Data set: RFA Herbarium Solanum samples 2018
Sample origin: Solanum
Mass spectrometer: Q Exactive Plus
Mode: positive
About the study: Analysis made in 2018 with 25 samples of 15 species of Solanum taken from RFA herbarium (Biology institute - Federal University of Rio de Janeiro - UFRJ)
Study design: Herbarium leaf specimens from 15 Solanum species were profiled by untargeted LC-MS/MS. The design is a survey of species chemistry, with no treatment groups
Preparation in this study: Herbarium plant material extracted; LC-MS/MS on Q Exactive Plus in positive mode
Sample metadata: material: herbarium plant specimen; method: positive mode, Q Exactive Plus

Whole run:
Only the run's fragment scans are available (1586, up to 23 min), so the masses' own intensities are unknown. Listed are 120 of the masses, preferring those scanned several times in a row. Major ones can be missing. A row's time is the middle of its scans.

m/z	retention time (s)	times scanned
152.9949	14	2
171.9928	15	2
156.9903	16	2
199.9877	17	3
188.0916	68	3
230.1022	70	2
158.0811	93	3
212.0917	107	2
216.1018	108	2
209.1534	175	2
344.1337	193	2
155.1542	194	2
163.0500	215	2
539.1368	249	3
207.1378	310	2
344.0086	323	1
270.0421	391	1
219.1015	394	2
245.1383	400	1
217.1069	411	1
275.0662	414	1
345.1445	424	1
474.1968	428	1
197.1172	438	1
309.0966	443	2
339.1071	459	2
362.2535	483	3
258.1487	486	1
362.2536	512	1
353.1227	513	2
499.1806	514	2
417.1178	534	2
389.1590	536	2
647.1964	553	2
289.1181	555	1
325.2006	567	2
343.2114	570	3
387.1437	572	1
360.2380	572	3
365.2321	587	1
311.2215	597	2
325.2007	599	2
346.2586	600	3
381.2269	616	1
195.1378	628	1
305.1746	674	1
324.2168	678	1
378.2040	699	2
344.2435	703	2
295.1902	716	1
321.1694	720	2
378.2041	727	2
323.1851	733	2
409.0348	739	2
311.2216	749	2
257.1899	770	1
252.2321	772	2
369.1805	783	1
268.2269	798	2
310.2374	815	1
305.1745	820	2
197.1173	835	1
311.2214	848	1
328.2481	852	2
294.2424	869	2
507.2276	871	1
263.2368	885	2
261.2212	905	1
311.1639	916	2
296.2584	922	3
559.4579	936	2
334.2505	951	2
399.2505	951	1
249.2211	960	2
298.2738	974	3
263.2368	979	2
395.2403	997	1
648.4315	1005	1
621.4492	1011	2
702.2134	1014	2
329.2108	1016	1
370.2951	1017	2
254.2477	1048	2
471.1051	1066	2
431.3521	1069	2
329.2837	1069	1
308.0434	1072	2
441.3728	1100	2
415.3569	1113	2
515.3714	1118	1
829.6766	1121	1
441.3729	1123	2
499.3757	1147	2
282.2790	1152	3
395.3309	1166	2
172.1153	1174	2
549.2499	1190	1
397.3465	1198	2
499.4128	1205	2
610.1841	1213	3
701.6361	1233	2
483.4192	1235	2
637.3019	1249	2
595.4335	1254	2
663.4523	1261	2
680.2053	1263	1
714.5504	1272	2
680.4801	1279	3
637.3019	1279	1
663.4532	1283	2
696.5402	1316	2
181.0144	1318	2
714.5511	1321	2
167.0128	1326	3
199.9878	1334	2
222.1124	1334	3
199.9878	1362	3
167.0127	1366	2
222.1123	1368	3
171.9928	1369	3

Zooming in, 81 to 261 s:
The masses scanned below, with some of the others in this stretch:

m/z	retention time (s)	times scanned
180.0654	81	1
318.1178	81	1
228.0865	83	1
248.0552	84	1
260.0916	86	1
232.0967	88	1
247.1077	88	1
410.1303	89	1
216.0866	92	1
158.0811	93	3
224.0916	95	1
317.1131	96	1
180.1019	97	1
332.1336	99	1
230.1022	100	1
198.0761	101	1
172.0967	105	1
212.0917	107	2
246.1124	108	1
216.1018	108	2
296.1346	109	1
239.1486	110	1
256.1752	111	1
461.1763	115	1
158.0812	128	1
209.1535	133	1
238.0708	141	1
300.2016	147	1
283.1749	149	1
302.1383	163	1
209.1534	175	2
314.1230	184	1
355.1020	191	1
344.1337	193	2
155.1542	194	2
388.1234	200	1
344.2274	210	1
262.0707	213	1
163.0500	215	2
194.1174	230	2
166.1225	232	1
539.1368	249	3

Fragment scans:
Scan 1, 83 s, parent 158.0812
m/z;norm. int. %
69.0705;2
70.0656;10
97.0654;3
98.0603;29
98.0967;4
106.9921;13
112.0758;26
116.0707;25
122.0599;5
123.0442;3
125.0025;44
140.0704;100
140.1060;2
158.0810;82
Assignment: C7H12NO3+; most likely C7H11NO3 as [M+H]+. No structure assigned. Confidence 0.92.
Structure candidates for C7H11NO3 [M+H]+, most likely first:
- 0.34 N-acetylproline, CC(=O)N1CCCC1C(=O)O
- 0.66 something else
Peak assignments:
- 70.0656: C4H8N+ (loss of C3H4O3)
- 98.0603: C5H8NO+ (loss of C2H4O2)
- 112.0758: C6H10NO+ (loss of CH2O2)
- 116.0707: C5H10NO2+ (loss of C2H2O)
- 122.0599: C7H8NO+ (loss of 2 H2O)
- 140.0704: C7H10NO2+ (loss of H2O)
- 158.0810: C7H12NO3+ (precursor)

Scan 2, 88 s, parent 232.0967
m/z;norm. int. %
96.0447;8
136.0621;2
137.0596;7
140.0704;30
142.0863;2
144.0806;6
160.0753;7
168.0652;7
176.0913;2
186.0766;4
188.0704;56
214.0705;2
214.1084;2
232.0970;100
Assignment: Best ion formula, uncertain: C13H14NO3+. Confidence 0.74.
Peak assignments:
- 96.0447: C5H6NO+
- 137.0596: C8H9O2+ (loss of C5H5NO)
- 140.0704: C7H10NO2+ (loss of C6H4O)
- 144.0806: C10H10N+ (loss of C3H4O3)
- 160.0753: C10H10NO+ (loss of C3H4O2)
- 168.0652: C8H10NO3+ (loss of C5H4)
- 188.0704: C11H10NO2+ (loss of C2H4O)
- 232.0970: C13H14NO3+ (precursor)

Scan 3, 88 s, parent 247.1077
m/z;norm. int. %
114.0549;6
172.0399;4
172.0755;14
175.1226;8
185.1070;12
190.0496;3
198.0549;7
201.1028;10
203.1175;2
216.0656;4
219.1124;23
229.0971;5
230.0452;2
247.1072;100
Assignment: C13H15N2O3+; most likely C13H14N2O3 as [M+H]+. No structure assigned. Confidence 0.80.
Peak assignments:
- 114.0549: C5H8NO2+
- 172.0399: C10H6NO2+ (loss of C3H9NO)
- 172.0755: C11H10NO+ (loss of C2H5NO2)
- 175.1226: C11H15N2+ (loss of C2O3)
- 185.1070: C12H13N2+ (loss of CH2O3)
- 190.0496: C10H8NO3+ (loss of C3H7N)
- 198.0549: C12H8NO2+
- 201.1028: C12H13N2O+ (loss of CH2O2)
- 203.1175: C12H15N2O+ (loss of CO2)
- 216.0656: C12H10NO3+ (loss of CH5N)
- 219.1124: C12H15N2O2+ (loss of CO)
- 229.0971: C13H13N2O2+ (loss of H2O)
- 247.1072: C13H15N2O3+ (precursor)

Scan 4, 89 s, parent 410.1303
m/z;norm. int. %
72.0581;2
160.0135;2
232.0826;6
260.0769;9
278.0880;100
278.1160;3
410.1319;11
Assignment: Best ion formula, uncertain: C16H20N5O8+. Confidence 0.63. Class: Purine nucleosides.
Peak assignments:
- 232.0826: C10H10N5O2+
- 278.0880: C11H12N5O4+
- 410.1319: C16H20N5O8+ (precursor)

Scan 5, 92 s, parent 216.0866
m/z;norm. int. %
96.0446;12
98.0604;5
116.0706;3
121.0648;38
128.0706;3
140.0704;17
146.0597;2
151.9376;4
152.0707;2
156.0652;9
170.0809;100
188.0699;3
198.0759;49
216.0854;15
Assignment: C9H14NO5+; most likely C9H13NO5 as [M+H]+. No structure assigned. Confidence 0.78. Class: Carboxylic acids and derivatives.
Peak assignments:
- 96.0446: C5H6NO+
- 98.0604: C5H8NO+
- 121.0648: C8H9O+ (loss of CH5NO4)
- 140.0704: C7H10NO2+ (loss of C2H4O3)
- 156.0652: C7H10NO3+ (loss of C2H4O2)
- 170.0809: C8H12NO3+ (loss of CH2O2)
- 198.0759: C9H12NO4+ (loss of H2O)
- 216.0854: C9H14NO5+ (precursor)

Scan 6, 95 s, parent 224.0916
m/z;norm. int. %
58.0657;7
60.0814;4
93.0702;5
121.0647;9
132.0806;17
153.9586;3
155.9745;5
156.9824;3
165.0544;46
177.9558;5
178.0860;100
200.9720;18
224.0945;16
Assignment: C11H14NO4+; most likely C11H13NO4 as [M+H]+. No structure assigned. Confidence 0.96. Class: Carboxylic acids and derivatives.
Peak assignments:
- 58.0657: C3H8N+
- 60.0814: C3H10N+
- 93.0702: C7H9+
- 121.0647: C8H9O+
- 132.0806: C9H10N+ (loss of C2H4O4)
- 165.0544: C9H9O3+ (loss of C2H5NO)
- 178.0860: C10H12NO2+ (loss of CH2O2)

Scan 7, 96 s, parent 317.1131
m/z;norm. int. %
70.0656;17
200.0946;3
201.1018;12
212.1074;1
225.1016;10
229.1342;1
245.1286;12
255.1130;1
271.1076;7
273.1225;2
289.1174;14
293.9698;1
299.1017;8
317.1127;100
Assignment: Best ion formula, uncertain: C16H17N2O5+. Confidence 0.56.
Peak assignments:
- 70.0656: C4H8N+
- 200.0946: C12H12N2O+•
- 201.1018: C12H13N2O+
- 212.1074: C14H14NO+
- 225.1016: C14H13N2O+ (loss of C2H4O4)
- 229.1342: C14H17N2O+ (loss of C2O4)
- 245.1286: C14H17N2O2+ (loss of C2O3)
- 255.1130: C15H15N2O2+ (loss of CH2O3)
- 271.1076: C15H15N2O3+ (loss of CH2O2)
- 273.1225: C15H17N2O3+ (loss of CO2)
- 289.1174: C15H17N2O4+ (loss of CO)
- 299.1017: C16H15N2O4+ (loss of H2O)
- 317.1127: C16H17N2O5+ (precursor)

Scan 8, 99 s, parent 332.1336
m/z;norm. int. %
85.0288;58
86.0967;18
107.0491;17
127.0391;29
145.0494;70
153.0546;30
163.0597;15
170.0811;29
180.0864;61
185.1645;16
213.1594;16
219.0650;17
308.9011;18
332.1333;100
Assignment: The ion is C14H22NO8+. Confidence 1.00.
Peak assignments:
- 85.0288: C4H5O2+
- 107.0491: C7H7O+
- 127.0391: C6H7O3+
- 145.0494: C6H9O4+
- 153.0546: C8H9O3+
- 163.0597: C6H11O5+
- 170.0811: C8H12NO3+
- 180.0864: C6H14NO5+
- 219.0650: C12H11O4+
- 332.1333: C14H22NO8+ (precursor)

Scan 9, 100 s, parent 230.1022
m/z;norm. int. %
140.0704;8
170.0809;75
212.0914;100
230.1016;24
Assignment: The ion is C10H16NO5+. Confidence 1.00.
Peak assignments:
- 140.0704: C7H10NO2+ (loss of C3H6O3)
- 170.0809: C8H12NO3+ (loss of C2H4O2)
- 212.0914: C10H14NO4+ (loss of H2O)
- 230.1016: C10H16NO5+ (precursor)

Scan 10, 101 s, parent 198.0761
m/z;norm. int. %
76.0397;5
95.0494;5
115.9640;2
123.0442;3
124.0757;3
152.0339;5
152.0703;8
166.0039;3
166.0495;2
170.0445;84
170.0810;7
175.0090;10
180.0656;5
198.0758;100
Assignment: C9H12NO4+; most likely C9H11NO4 as [M+H]+. No structure assigned. Confidence 0.75.
Peak assignments:
- 76.0397: C2H6NO2+
- 95.0494: C6H7O+
- 152.0339: C7H6NO3+ (loss of C2H6O)
- 152.0703: C8H10NO2+ (loss of CH2O2)
- 170.0445: C7H8NO4+ (loss of C2H4)
- 170.0810: C8H12NO3+ (loss of CO)
- 180.0656: C9H10NO3+ (loss of H2O)
- 198.0758: C9H12NO4+ (precursor)

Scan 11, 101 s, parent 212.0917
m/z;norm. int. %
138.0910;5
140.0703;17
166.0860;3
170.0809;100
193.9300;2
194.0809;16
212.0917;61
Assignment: The ion is C10H14NO4+. Confidence 0.99.
Peak assignments:
- 138.0910: C8H12NO+ (loss of C2H2O3)
- 140.0703: C7H10NO2+ (loss of C3H4O2)
- 170.0809: C8H12NO3+ (loss of C2H2O)
- 194.0809: C10H12NO3+ (loss of H2O)
- 212.0917: C10H14NO4+ (precursor)

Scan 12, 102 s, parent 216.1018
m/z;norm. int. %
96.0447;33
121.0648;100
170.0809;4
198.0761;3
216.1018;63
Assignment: C13H14NO2+; most likely C13H13NO2 as [M+H]+. No structure assigned. Confidence 0.90.
Peak assignments:
- 96.0447: C5H6NO+
- 121.0648: C8H9O+ (loss of C5H5NO)
- 216.1018: C13H14NO2+ (precursor)

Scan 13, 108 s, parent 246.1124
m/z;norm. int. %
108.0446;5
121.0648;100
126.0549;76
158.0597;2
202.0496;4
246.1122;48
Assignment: Best ion formula, uncertain: C14H16NO3+. Confidence 0.83.
Peak assignments:
- 108.0446: C6H6NO+
- 121.0648: C8H9O+
- 126.0549: C6H8NO2+
- 246.1122: C14H16NO3+ (precursor)

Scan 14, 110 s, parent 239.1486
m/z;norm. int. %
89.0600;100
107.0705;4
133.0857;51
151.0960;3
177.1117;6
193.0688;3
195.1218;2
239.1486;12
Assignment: The ion is C10H23O6+. Confidence 1.00.
Peak assignments:
- 89.0600: C4H9O2+
- 133.0857: C6H13O3+
- 177.1117: C8H17O4+ (loss of C2H6O2)
- 239.1486: C10H23O6+ (precursor)

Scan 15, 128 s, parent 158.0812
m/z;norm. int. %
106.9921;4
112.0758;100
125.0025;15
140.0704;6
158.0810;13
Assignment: The ion is C7H12NO3+. Confidence 1.00.
Structure candidates for C7H13NO4 [M+H-H2O]+, most likely first:
- 0.26 2-aminoheptanedioic acid, NC(CCCCC(=O)O)C(=O)O
- 0.74 something else
Peak assignments:
- 112.0758: C6H10NO+ (loss of CH2O2)
- 140.0704: C7H10NO2+ (loss of H2O)
- 158.0810: C7H12NO3+ (precursor)

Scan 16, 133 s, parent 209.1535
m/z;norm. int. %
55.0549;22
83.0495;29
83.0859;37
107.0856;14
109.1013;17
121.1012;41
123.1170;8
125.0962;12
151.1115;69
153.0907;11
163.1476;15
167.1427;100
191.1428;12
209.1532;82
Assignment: The ion is C13H21O2+. Confidence 1.00.
Peak assignments:
- 55.0549: C4H7+
- 83.0495: C5H7O+
- 83.0859: C6H11+
- 107.0856: C8H11+
- 109.1013: C8H13+
- 121.1012: C9H13+ (loss of C4H8O2)
- 123.1170: C9H15+ (loss of C4H6O2)
- 125.0962: C8H13O+ (loss of C5H8O)
- 151.1115: C10H15O+ (loss of C3H6O)
- 153.0907: C9H13O2+ (loss of C4H8)
- 163.1476: C12H19+ (loss of CH2O2)
- 167.1427: C11H19O+ (loss of C2H2O)
- 191.1428: C13H19O+ (loss of H2O)
- 209.1532: C13H21O2+ (precursor)

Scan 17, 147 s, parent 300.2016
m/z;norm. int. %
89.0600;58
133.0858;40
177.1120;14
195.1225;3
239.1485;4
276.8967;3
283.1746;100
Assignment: Best structure, with high confidence: Hexaethylene glycol, OCCOCCOCCOCCOCCOCCO (C12H26O7, [M+NH4]+). Confidence 0.94. Class: Organooxygen compounds.
Structure candidates for C12H26O7 [M+NH4]+, most likely first:
- 0.94 Hexaethylene glycol, OCCOCCOCCOCCOCCOCCO
- 0.06 something else
Peak assignments:
- 89.0600: C4H9O2+ (piece *CCOCCO)
- 133.0858: C6H13O3+ (piece *CCOCCOCCO)
- 283.1746: C12H27O7+ (loss of NH3)

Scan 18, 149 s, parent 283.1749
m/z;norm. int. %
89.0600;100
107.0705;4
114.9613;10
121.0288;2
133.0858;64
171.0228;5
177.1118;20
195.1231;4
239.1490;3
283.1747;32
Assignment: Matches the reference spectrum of Hexaethylene glycol. Formula C12H26O7, ion [M+H]+, structure O(CCO)CCOCCOCCOCCOCCO. No standard was run, so an isomer is possible. Belongs to Organic oxygen compounds / Organooxygen compounds.
Peak assignments:
- 89.0600: C4H9O2+ (piece *CCOCCO)
- 133.0858: C6H13O3+ (piece *CCOCCOCCO)
- 177.1118: C8H17O4+ (piece *CCOCCOCCOCCO)
- 195.1231: C8H19O5+ (piece *OCCOCCOCCOCCO)
- 239.1490: C10H23O6+ (loss of C2H4O)
- 283.1747: C12H27O7+ (precursor)

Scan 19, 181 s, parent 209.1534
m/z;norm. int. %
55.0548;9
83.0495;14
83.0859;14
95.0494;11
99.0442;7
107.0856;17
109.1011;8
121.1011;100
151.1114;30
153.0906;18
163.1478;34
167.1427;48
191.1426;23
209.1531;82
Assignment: The ion is C13H21O2+. Confidence 1.00.
Peak assignments:
- 55.0548: C4H7+
- 83.0495: C5H7O+
- 83.0859: C6H11+
- 95.0494: C6H7O+
- 99.0442: C5H7O2+
- 107.0856: C8H11+
- 109.1011: C8H13+
- 121.1011: C9H13+ (loss of C4H8O2)
- 151.1114: C10H15O+ (loss of C3H6O)
- 153.0906: C9H13O2+ (loss of C4H8)
- 163.1478: C12H19+ (loss of CH2O2)
- 167.1427: C11H19O+ (loss of C2H2O)
- 191.1426: C13H19O+ (loss of H2O)
- 209.1531: C13H21O2+ (precursor)

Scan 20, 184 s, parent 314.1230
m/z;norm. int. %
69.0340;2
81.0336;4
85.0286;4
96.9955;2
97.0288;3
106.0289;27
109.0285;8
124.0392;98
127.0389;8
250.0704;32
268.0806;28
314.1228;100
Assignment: C14H20NO7+; most likely C14H19NO7 as [M+H]+. No structure assigned. Confidence 0.89.
Structure candidates for C14H19NO7 [M+H]+, most likely first:
- 0.17 CCOC1OC(COC(=O)c2cccnc2)C(O)C(O)C1O (in silico)
- 0.83 something else
Peak assignments:
- 85.0286: C4H5O2+
- 106.0289: C6H4NO+
- 109.0285: C6H5O2+
- 124.0392: C6H6NO2+
- 127.0389: C6H7O3+
- 250.0704: C12H12NO5+
- 314.1228: C14H20NO7+ (precursor)

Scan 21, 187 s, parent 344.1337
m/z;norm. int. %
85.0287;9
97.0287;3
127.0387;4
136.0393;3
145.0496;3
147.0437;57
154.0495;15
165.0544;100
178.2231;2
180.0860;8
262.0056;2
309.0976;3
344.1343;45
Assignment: C15H22NO8+; most likely C15H18O8 as [M+NH4]+. No structure assigned. Confidence 0.98. Class: Organooxygen compounds.
Peak assignments:
- 85.0287: C4H5O2+
- 127.0387: C6H7O3+
- 147.0437: C9H7O2+
- 154.0495: C7H8NO3+
- 165.0544: C9H9O3+
- 180.0860: C6H14NO5+
- 344.1343: C15H22NO8+ (precursor)

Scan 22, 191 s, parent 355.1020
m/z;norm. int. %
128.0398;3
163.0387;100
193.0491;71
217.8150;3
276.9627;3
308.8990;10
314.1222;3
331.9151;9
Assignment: C16H19O9+; most likely C16H18O9 as [M+H]+. No structure assigned. Confidence 0.72.
Structure candidates for C16H18O9 [M+H]+, most likely first:
- 0.30 Chlorogenic Acid, O=C(C=Cc1ccc(O)c(O)c1)OC1CC(O)(C(=O)O)CC(O)C1O
- 0.70 something else
Peak assignments:
- 163.0387: C9H7O3+
- 193.0491: C10H9O4+

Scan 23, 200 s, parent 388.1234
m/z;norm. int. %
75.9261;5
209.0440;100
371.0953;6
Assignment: [M+NH4]+ of C16H18O10; a weak lead is fraxin, COc1cc2ccc(=O)oc2c(OC2OC(CO)C(O)C(O)C2O)c1O or something close to it. Confidence 0.52.
Structure candidates for C16H18O10 [M+NH4]+, most likely first:
- 0.34 fraxin, COc1cc2ccc(=O)oc2c(OC2OC(CO)C(O)C(O)C2O)c1O
- 0.66 something else
Peak assignments:
- 209.0440: C10H9O5+

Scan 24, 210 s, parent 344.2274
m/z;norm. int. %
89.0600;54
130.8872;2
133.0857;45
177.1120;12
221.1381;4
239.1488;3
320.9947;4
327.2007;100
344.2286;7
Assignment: Best structure, with high confidence: heptaethylene glycol, OCCOCCOCCOCCOCCOCCOCCO (C14H30O8, [M+NH4]+). Confidence 0.94. Class: Organooxygen compounds.
Structure candidates for C14H30O8 [M+NH4]+, most likely first:
- 0.94 heptaethylene glycol, OCCOCCOCCOCCOCCOCCOCCO
- 0.06 something else
Peak assignments:
- 89.0600: C4H9O2+ (piece *CCOCCO)
- 133.0857: C6H13O3+ (piece *CCOCCOCCO)
- 177.1120: C8H17O4+ (piece *CCOCCOCCOCCO)
- 327.2007: C14H31O8+ (loss of NH3)
- 344.2286: C14H34NO8+ (precursor)

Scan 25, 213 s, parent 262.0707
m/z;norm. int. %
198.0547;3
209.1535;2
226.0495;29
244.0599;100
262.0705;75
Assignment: C13H12NO5+; most likely C13H11NO5 as [M+H]+. No structure assigned. Confidence 0.97.
Structure candidates for C13H11NO5 [M+H]+, most likely first:
- 0.12 O=Cc1ccc(CO)n1-c1ccc(O)c(C(=O)O)c1
- 0.03 Oxolinic acid, CCn1cc(C(=O)O)c(=O)c2cc3c(cc21)OCO3
- 0.85 something else
Peak assignments:
- 226.0495: C13H8NO3+ (loss of 2 H2O)
- 244.0599: C13H10NO4+ (loss of H2O)
- 262.0705: C13H12NO5+ (precursor)

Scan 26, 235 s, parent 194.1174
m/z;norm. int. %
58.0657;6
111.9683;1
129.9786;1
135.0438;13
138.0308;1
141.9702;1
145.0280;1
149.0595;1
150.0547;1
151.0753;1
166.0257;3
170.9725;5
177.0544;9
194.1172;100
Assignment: C11H16NO2+; most likely C11H15NO2 as [M+H]+. No structure assigned. Confidence 0.90.
Structure candidates for C11H15NO2 [M+H]+, most likely first:
- 0.10 1,3-Benzodioxolylbutanamine, CCC(N)Cc1ccc2c(c1)OCO2
- 0.90 something else
Peak assignments:
- 58.0657: C3H8N+
- 135.0438: C8H7O2+ (loss of C3H9N)
- 149.0595: C9H9O2+ (loss of C2H7N)
- 150.0547: C8H8NO2+ (loss of C3H8)
- 151.0753: C9H11O2+ (loss of C2H5N)
- 194.1172: C11H16NO2+ (precursor)

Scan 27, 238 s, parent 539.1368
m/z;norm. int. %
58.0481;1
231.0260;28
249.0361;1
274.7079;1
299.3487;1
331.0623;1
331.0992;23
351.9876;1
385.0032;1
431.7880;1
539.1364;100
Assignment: The ion is C22H28NaO14+. Confidence 0.98.
Structure candidates for C22H28O14 [M+Na]+, most likely first:
- 0.10 Cc1cc(=O)c2c(O)c(O)c(OC3OC(COC4OC(C)C(O)C(O)C4O)C(O)C(O)C3O)cc2o1
- 0.05 COc1cc(O)c2c(=O)c(OC3OC(COC4OC(C)C(O)C(O)C4O)C(O)C(O)C3O)coc2c1
- 0.85 something else
Peak assignments:
- 231.0260: C10H8NaO5+
- 249.0361: C10H10NaO6+
- 331.0992: C12H20NaO9+
- 385.0032: C14H9O13+
- 539.1364: C22H28NaO14+ (precursor)

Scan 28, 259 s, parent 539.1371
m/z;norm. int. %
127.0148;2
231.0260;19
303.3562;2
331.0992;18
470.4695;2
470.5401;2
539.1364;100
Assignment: The ion is C22H28NaO14+. Confidence 0.92.
Structure candidates for C22H28O14 [M+Na]+, most likely first:
- 0.43 Cc1cc(=O)c2c(O)c(O)c(OC3OC(COC4OC(C)C(O)C(O)C4O)C(O)C(O)C3O)cc2o1
- 0.17 COc1cc(O)c2c(=O)c(OC3OC(COC4OC(C)C(O)C(O)C4O)C(O)C(O)C3O)coc2c1
- 0.40 something else
Peak assignments:
- 127.0148: C7H4NaO+
- 231.0260: C10H8NaO5+
- 331.0992: C12H20NaO9+
- 539.1364: C22H28NaO14+ (precursor)

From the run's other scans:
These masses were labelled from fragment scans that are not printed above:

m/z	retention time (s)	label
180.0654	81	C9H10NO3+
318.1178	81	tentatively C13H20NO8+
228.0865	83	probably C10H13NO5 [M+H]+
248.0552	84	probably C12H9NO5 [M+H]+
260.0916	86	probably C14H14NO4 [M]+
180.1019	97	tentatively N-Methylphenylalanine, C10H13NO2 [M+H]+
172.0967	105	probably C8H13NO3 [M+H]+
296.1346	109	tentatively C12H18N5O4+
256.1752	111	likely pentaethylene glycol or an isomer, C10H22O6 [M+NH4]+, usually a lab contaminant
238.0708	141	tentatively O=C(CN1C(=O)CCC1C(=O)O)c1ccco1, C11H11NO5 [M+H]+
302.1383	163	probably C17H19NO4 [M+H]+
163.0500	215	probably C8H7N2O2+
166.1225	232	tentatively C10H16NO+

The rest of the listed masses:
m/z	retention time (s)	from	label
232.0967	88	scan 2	tentatively C13H14NO3+
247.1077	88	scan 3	probably C13H14N2O3 [M+H]+
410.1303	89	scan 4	tentatively C16H20N5O8+
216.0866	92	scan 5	probably C9H13NO5 [M+H]+
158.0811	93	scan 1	probably C7H11NO3 [M+H]+
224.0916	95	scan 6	probably C11H13NO4 [M+H]+
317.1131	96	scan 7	tentatively C16H17N2O5+
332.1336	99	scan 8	C14H22NO8+
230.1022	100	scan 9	C10H16NO5+
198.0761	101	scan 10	probably C9H11NO4 [M+H]+
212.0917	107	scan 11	C10H14NO4+
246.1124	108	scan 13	tentatively C14H16NO3+
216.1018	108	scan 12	probably C13H13NO2 [M+H]+
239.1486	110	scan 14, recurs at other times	C10H23O6+ (perhaps background, or a peak's tail)
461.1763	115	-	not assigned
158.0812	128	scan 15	C7H12NO3+
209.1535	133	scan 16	C13H21O2+
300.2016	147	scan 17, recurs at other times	Hexaethylene glycol, C12H26O7 [M+NH4]+, usually a lab contaminant (perhaps background, or a peak's tail)
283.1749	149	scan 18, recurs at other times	putatively Hexaethylene glycol, C12H26O7 [M+H]+, usually a lab contaminant (perhaps background, or a peak's tail)
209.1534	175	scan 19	C13H21O2+
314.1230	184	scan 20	probably C14H19NO7 [M+H]+
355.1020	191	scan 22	probably C16H18O9 [M+H]+
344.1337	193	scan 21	probably C15H18O8 [M+NH4]+
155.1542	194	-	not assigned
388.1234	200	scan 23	tentatively fraxin or an isomer, C16H18O10 [M+NH4]+
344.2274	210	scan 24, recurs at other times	heptaethylene glycol, C14H30O8 [M+NH4]+, usually a lab contaminant (perhaps background, or a peak's tail)
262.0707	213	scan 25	probably C13H11NO5 [M+H]+
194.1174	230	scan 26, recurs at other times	probably C11H15NO2 [M+H]+ (perhaps background, or a peak's tail)
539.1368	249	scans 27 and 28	C22H28NaO14+